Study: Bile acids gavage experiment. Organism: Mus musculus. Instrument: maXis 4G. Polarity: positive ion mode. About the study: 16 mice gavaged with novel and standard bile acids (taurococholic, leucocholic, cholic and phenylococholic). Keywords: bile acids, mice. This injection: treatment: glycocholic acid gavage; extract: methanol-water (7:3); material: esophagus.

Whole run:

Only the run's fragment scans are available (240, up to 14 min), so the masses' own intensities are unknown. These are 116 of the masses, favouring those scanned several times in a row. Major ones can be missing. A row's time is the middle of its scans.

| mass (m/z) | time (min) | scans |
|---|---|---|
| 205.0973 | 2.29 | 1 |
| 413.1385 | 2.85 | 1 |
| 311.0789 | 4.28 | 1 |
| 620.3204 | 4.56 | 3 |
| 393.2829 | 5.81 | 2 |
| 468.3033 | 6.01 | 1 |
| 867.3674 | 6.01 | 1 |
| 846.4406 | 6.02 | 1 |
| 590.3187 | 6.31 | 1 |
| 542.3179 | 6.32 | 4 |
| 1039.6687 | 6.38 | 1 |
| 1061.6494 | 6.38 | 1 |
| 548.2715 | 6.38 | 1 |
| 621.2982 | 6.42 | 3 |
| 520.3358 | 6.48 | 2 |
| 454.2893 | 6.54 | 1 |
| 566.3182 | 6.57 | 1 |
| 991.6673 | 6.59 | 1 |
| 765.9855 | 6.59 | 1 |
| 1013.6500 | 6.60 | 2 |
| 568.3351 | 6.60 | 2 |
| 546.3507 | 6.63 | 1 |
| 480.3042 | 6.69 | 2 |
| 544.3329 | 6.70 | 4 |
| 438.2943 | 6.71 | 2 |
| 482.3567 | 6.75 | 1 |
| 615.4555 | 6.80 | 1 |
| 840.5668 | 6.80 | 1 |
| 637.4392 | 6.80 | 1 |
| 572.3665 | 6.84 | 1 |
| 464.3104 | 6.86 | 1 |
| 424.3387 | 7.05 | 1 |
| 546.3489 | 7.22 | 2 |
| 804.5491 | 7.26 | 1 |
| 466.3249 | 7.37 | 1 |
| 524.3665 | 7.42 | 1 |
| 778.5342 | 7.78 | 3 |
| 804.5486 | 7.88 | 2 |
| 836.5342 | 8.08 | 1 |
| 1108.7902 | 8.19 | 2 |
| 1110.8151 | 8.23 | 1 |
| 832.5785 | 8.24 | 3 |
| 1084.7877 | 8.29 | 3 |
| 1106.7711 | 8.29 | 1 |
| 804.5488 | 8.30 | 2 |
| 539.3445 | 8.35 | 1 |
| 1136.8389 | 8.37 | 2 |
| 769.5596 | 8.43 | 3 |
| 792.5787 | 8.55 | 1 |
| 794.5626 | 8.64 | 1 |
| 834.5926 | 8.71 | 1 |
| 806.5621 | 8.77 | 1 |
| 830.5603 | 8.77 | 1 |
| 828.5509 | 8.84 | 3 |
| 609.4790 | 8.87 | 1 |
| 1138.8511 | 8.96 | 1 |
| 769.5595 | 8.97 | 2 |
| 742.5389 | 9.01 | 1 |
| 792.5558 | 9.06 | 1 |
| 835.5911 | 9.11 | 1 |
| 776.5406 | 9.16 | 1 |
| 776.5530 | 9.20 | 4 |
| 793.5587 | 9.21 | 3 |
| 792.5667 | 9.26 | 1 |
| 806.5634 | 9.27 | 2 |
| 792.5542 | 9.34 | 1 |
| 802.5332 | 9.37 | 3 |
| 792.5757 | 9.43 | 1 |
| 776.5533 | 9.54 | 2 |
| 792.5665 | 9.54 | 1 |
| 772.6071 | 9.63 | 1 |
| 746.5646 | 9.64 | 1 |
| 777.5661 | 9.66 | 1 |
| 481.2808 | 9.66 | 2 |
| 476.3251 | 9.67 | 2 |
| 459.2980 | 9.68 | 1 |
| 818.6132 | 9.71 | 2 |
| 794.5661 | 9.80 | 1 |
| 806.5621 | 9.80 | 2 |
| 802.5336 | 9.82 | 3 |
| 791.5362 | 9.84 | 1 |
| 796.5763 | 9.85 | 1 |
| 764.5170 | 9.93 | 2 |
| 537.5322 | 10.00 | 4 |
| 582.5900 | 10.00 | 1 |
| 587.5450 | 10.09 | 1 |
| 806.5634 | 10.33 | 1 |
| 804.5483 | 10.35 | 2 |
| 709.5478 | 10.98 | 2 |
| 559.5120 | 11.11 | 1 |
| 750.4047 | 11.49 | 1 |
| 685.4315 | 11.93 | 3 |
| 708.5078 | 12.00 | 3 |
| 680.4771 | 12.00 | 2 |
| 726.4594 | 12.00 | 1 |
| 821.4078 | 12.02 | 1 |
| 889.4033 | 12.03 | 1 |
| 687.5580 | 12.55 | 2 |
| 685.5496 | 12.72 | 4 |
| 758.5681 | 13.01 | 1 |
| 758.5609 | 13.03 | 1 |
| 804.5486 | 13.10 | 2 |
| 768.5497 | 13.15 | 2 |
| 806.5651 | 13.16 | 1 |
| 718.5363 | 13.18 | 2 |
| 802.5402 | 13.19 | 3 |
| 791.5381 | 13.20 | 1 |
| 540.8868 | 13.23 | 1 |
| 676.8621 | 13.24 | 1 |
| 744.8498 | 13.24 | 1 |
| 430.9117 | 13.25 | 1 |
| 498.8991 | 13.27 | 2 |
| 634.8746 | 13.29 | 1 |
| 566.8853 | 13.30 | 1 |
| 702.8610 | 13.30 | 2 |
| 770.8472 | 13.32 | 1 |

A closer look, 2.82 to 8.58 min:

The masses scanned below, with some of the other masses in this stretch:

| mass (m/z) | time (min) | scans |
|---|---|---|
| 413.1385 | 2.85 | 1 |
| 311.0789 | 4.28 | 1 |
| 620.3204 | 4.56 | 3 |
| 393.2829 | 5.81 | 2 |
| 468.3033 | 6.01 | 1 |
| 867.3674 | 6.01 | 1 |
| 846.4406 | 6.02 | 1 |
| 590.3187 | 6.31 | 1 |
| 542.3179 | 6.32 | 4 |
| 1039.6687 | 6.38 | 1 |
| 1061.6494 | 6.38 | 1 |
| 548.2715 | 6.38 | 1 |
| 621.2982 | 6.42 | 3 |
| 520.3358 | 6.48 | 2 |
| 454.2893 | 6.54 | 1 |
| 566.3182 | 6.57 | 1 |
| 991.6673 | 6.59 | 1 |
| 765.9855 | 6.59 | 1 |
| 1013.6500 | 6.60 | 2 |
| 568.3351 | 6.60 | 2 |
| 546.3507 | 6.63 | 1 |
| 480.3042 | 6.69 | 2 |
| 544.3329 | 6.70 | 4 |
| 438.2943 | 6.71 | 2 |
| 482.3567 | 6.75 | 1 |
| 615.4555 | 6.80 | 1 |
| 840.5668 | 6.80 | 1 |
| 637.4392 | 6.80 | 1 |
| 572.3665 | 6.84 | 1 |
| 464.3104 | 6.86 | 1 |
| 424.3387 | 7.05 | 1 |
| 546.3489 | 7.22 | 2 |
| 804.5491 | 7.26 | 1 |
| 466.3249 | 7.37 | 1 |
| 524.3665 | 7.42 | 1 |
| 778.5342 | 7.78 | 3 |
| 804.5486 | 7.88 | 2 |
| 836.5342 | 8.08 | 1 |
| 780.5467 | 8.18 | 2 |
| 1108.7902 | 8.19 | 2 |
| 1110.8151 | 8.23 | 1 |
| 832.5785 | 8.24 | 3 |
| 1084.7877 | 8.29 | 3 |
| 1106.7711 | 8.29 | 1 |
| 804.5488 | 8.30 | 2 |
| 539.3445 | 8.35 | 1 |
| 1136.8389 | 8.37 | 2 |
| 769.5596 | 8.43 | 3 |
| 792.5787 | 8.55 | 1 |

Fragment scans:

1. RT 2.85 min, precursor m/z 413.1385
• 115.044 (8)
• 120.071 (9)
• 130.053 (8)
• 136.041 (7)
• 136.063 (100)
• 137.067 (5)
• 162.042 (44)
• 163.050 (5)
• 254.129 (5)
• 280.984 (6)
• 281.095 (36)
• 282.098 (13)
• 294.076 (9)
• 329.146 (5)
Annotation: Tentatively N6-Threonylcarbamoyladenosine, CC(O)C(NC(=O)Nc1ncnc2c1ncn2C1OC(CO)C(O)C1O)C(=O)O (C15H20N6O8, [M+H]+). (p = 0.68). Class: Purine nucleosides.
Fragment ions: 329.146 C13H21N4O6+ loss of C2N2O2; 163.050 C8H7N2O2+; 162.042 C6H4N5O+; 136.063 C7H8N2O+•; 136.041 C7H6NO2+
Chance of each structure for C15H20N6O8 [M+H]+: N6-Threonylcarbamoyladenosine, CC(O)C(NC(=O)Nc1ncnc2c1ncn2C1OC(CO)C(O)C1O)C(=O)O 0.68; something else 0.32

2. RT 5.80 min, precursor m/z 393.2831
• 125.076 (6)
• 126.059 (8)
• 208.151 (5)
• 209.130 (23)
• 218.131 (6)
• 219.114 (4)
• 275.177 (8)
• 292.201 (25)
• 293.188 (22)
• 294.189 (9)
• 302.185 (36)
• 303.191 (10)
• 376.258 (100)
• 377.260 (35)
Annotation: Tentatively CC(C)(C)C(=O)Nc1cc(NC(=O)C(C)(C)C)cc(NC(=O)C(C)(C)C)c1 (C21H33N3O3, [M+NH4]+). (p = 0.65). Class: Benzene and substituted derivatives.
Fragment ions: 376.258 C21H34N3O3+ loss of NH3; 293.188 C16H25N2O3+; 292.201 C16H26N3O2+; 275.177 C16H23N2O2+; 219.114 C12H15N2O2+; 209.130 C11H17N2O2+
Chance of each structure for C21H33N3O3 [M+NH4]+: CC(C)(C)C(=O)Nc1cc(NC(=O)C(C)(C)C)cc(NC(=O)C(C)(C)C)c1 0.65; N-[3,5-bis(2-methylbutanoylamino)phenyl]-2-methylbutanamide, CCC(C)C(=O)Nc1cc(NC(=O)C(C)CC)cc(NC(=O)C(C)CC)c1 0.05; something else 0.30

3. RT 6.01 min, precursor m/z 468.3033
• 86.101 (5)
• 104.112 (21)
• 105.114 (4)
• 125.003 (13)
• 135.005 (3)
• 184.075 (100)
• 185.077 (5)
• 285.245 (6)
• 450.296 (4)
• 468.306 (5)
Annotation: The ion is C22H47NO7P+. (p = 1.00). Class: Glycerophospholipids.
Fragment ions: 468.306 precursor; 450.296 C22H45NO6P+ loss of H2O; 285.245 C17H33O3+

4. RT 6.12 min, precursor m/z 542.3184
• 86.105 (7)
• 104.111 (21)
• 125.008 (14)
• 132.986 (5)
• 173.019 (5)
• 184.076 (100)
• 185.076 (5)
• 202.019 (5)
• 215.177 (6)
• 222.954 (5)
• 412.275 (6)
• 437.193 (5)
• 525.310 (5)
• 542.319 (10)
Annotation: Tentatively the lipid LPC 20:5 (C28H48NO7P, [M+H]+). This scan alone may not settle the call. (p = 0.68)

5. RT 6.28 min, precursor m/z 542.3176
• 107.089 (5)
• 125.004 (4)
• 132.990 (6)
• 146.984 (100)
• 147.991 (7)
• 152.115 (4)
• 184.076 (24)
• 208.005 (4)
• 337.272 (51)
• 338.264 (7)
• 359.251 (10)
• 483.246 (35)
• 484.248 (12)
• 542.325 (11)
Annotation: Ion C26H50NNaO7P+, likely [M+Na]+ of C26H50NO7P; structure open. (p = 0.90).
Fragment ions: 542.325 precursor; 483.246 C23H41NaO7P+ loss of C3H9N; 338.264 C18H37NNaO3+; 146.984 C4H4O4P+

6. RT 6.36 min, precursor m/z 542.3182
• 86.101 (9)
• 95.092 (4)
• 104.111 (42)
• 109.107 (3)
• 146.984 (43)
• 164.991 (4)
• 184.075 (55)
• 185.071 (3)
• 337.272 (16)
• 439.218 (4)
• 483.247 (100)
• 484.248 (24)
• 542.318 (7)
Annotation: Likely the lipid LPC 18:2 (C26H50NO7P, [M+Na]+). (p = 0.80).
Fragment ions: 542.318 precursor; 483.247 C23H41NaO7P+ loss of C3H9N; 146.984 C4H4O4P+

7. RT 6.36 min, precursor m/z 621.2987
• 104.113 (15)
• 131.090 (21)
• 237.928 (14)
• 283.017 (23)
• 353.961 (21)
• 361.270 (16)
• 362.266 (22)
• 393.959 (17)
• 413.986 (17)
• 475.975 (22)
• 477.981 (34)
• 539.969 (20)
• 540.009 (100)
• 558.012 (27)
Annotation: The ion is C29H50O12P+. This scan alone may not settle the call. Much of the strong signal is not assigned to this ion.

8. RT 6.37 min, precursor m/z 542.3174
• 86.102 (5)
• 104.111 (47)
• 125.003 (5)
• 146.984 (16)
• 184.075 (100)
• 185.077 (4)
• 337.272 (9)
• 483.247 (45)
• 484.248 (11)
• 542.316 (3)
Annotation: The ion is C26H50NNaO7P+. (p = 0.97). Class: Glycerophospholipids.
Fragment ions: 483.247 C23H41NaO7P+ loss of C3H9N; 146.984 C4H4O4P+

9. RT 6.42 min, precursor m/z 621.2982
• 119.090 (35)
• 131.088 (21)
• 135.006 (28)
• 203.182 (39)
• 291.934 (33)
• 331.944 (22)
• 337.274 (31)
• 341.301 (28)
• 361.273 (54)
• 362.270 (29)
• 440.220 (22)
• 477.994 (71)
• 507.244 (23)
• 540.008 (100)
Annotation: The ion is C29H50O12P+. This scan alone may not settle the call. Much of the strong signal is not assigned to this ion.

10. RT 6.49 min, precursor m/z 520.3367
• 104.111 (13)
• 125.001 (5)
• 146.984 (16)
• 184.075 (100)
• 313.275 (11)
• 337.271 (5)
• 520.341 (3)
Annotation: Tentatively the lipid LPC 18:2 (C26H50NO7P, [M+H]+). (p = 0.54).
Fragment ions: 520.341 precursor; 313.275 C19H37O3+; 146.984 C4H4O4P+; 125.001 C2H6O4P+

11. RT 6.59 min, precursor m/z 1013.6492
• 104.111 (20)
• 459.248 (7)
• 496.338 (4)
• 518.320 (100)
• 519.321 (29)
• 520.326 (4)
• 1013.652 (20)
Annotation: The ion is C48H100N2NaO14P2+. (p = 0.99)

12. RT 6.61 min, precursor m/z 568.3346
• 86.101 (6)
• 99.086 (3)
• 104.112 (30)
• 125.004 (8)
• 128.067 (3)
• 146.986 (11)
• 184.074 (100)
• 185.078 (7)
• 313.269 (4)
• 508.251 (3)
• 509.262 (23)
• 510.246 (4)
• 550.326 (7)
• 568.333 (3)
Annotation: Tentatively the lipid LPC 22:6 (C30H50NO7P, [M+H]+). This scan alone may not settle the call. (p = 0.70).
Fragment ions: 550.326 C30H49NO6P+ loss of H2O

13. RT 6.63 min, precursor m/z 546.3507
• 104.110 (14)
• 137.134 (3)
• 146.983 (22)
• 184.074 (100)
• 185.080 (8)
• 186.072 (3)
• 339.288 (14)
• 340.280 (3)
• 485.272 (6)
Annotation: Tentatively the lipid LPC 20:3 (C28H52NO7P, [M+H]+). (p = 0.70).
Fragment ions: 339.288 C21H39O3+

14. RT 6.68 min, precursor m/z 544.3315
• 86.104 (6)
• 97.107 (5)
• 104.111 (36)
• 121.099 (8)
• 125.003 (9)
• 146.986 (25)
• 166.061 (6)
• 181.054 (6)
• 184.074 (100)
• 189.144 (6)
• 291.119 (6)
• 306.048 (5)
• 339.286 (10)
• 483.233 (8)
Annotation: Tentative composition C26H52NNaO7P+. (p = 0.88). Class: Glycerophospholipids. This scan alone may not settle the call.
Fragment ions: 339.286 C19H40NaO3+

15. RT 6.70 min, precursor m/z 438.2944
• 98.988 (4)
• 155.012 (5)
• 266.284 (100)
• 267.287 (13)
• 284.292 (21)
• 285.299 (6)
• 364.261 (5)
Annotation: Ion C21H45NO6P+, likely [M+H]+ of C21H44NO6P; structure open. This scan alone may not settle the call. (p = 0.75).
Fragment ions: 364.261 C18H39NO4P+ loss of C3H6O2; 266.284 C18H36N+

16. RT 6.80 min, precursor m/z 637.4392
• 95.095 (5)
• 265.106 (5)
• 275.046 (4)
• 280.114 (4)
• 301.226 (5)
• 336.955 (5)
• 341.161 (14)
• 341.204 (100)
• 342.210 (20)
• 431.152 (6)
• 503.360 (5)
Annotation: Formula candidates: C35H61N2O8+ 0.10.

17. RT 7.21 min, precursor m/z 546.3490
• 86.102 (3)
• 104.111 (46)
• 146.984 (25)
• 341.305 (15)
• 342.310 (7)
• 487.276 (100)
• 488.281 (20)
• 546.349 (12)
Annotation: Tentative composition C28H53NO7P+. This scan alone may not settle the call. Much of the strong signal is not assigned to this ion.

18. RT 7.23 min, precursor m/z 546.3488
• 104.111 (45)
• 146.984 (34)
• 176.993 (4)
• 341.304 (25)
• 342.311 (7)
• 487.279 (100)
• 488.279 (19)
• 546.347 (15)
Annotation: LPC 18:0, C26H54NO7P, [M+Na]+ (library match).
Fragment ions: 487.279 C23H45NaO7P+ loss of C3H9N; 341.304 C21H41O3+; 176.993 C3H7NaO5P+; 146.984 C4H4O4P+

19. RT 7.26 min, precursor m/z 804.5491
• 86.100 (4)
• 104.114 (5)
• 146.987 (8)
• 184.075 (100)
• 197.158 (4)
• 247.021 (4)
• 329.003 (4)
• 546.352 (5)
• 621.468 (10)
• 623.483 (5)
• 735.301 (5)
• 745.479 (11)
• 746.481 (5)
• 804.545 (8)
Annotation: Likely the lipid PC 38:7 (C46H78NO8P, [M+H]+). (p = 0.90).
Fragment ions: 745.479 C43H70O8P+ loss of C3H9N; 546.352 C28H53NO7P+

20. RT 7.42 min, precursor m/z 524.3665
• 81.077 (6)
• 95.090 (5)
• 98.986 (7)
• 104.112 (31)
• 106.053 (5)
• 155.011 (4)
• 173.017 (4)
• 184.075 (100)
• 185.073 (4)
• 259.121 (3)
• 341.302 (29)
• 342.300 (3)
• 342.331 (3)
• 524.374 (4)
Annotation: The ion is C26H55NO7P+. (p = 1.00) Class: Glycerophospholipids.

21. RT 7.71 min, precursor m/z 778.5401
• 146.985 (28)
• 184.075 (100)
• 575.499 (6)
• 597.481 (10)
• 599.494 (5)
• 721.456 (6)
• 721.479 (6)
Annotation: Tentatively the lipid PC 36:6 (C44H76NO8P, [M+H]+). This scan alone may not settle the call. (p = 0.52).
Fragment ions: 721.479 C41H70O8P+ loss of C3H7N; 146.985 C4H4O4P+

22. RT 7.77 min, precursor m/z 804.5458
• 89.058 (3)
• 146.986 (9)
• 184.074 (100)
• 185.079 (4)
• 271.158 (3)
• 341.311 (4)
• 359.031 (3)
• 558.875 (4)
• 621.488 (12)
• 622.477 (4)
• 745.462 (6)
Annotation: Ion C46H79NO8P+, likely [M+H]+ of C46H78NO8P; structure open. (p = 0.77)

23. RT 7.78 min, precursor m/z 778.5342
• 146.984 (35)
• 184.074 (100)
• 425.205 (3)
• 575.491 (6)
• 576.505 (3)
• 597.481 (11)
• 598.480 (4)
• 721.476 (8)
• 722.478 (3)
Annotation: Ion C44H77NO8P+, likely [M+H]+ of C44H76NO8P; structure open. (p = 0.87). Class: Glycerophospholipids.
Fragment ions: 721.476 C41H70O8P+ loss of C3H7N; 146.984 C4H4O4P+

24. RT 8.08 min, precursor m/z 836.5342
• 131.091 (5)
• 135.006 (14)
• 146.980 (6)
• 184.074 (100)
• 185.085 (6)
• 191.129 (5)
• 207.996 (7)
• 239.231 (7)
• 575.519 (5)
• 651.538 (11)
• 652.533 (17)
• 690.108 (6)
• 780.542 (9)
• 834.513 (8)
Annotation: Tentatively the lipid PS 40:6 (C46H78NO10P, [M+H]+). (p = 0.52).
Fragment ions: 191.129 C9H19O4+

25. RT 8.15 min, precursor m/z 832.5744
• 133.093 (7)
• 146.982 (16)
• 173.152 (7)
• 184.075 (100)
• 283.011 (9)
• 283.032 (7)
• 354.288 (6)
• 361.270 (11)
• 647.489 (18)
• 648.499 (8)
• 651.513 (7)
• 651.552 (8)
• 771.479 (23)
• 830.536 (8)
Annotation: Likely the lipid PC 40:7 (C48H82NO8P, [M+H]+). This scan alone may not settle the call. (p = 0.80)

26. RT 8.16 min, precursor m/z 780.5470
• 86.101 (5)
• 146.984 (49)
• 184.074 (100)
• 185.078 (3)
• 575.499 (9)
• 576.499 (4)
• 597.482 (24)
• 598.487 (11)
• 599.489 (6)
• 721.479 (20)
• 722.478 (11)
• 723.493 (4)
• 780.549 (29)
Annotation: Tentative composition C42H80NNaO8P+. (p = 0.62). Class: Glycerophospholipids.
Fragment ions: 780.549 precursor; 722.478 C38H70NNaO8P+ loss of C4H10; 721.479 C39H71NaO8P+ loss of C3H9N; 146.984 C4H4O4P+

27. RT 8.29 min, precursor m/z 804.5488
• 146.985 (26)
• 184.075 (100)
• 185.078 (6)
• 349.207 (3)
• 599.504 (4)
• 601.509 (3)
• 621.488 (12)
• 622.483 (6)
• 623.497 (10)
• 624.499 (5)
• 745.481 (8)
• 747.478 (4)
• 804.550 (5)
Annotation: Lipid PC 38:7 (C46H78NO8P, [M+H]+); chains and positions are not fixed. (p = 0.91).
Fragment ions: 804.550 precursor; 745.481 C43H70O8P+ loss of C3H9N; 599.504 C39H67O4+; 146.985 C4H4O4P+

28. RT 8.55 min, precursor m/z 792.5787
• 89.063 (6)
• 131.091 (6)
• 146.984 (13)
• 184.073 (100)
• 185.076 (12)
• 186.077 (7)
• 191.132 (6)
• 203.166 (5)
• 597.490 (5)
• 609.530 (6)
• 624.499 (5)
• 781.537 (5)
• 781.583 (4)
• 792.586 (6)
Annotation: Ion C46H83NO7P+, likely [M+H-H2O]+ of C46H84NO8P; structure open. (p = 0.83).
Fragment ions: 792.586 precursor; 146.984 C4H4O4P+

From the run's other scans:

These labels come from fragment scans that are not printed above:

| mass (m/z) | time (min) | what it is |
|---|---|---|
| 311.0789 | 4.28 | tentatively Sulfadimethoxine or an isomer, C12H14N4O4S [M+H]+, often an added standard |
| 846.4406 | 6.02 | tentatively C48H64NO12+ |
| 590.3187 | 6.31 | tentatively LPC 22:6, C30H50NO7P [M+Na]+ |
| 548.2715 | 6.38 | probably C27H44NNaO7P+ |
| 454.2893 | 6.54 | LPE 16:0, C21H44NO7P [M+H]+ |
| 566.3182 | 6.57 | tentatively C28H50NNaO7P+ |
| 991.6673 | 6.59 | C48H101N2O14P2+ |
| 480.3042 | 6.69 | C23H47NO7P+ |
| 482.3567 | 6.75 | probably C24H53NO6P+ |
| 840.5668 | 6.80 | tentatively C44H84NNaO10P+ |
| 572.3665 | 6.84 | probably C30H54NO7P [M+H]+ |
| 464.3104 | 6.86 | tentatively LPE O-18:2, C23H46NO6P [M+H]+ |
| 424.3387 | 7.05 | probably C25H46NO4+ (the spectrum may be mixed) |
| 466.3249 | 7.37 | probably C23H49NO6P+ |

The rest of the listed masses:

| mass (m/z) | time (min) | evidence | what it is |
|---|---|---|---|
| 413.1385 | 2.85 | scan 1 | tentatively N6-Threonylcarbamoyladenosine, C15H20N6O8 [M+H]+ |
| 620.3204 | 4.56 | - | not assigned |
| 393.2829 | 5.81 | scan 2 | tentatively CC(C)(C)C(=O)Nc1cc(NC(=O)C(C)(C)C)cc(NC(=O)C(C)(C)C)c1, C21H33N3O3 [M+NH4]+, usually a lab contaminant |
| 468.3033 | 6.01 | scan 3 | C22H47NO7P+ |
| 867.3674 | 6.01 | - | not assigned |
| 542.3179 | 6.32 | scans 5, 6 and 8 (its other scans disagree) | likely LPC 18:2, C26H50NO7P [M+Na]+ |
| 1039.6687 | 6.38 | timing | probably [2M+H]+ of the molecule that gives 542.3179 (likely LPC 18:2) |
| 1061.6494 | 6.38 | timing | probably [2M+Na]+ of the molecule that gives 542.3179 (likely LPC 18:2) |
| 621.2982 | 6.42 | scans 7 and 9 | probably C29H50O12P+ (the spectrum may be mixed) |
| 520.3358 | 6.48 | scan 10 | tentatively LPC 18:2, C26H50NO7P [M+H]+ |
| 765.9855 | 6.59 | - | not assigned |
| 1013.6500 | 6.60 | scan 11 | C48H100N2NaO14P2+ |
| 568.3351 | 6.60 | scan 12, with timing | tentatively LPC 22:6, C30H50NO7P [M+H]+, though it may just be [M+Na]+ of the molecule that gives 546.3507 (tentatively LPC 20:3) |
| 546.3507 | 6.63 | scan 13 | tentatively LPC 20:3, C28H52NO7P [M+H]+ |
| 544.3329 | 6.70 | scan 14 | tentatively C26H52NNaO7P+ |
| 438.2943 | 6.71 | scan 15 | probably C21H44NO6P [M+H]+ |
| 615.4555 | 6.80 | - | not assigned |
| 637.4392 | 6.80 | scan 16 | not assigned |
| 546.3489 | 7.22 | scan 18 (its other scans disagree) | putatively LPC 18:0, C26H54NO7P [M+Na]+ |
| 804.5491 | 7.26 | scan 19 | likely PC 38:7, C46H78NO8P [M+H]+ |
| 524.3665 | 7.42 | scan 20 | C26H55NO7P+ |
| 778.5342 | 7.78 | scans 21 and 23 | tentatively PC 36:6, C44H76NO8P [M+H]+ |
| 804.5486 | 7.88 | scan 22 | probably C46H78NO8P [M+H]+ |
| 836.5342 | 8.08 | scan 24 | tentatively PS 40:6, C46H78NO10P [M+H]+ |
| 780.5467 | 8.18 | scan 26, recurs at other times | tentatively C42H80NNaO8P+ (perhaps background, or a peak's tail) |
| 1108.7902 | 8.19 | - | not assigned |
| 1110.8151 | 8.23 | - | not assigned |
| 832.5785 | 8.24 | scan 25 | likely PC 40:7, C48H82NO8P [M+H]+ |
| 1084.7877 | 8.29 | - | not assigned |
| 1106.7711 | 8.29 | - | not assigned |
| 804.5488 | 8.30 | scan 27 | PC 38:7, C46H78NO8P [M+H]+ |
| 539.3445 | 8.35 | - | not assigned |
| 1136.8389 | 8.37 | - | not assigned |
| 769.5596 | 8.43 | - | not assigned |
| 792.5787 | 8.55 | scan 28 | probably C46H84NO8P [M+H-H2O]+ |

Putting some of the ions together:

- At 6.32 min, 3 masses probably come from one molecule, likely LPC 18:2 (C26H50NO7P): 542.3179 [M+Na]+, 1039.6687 [2M+H]+ and 1061.6494 [2M+Na]+.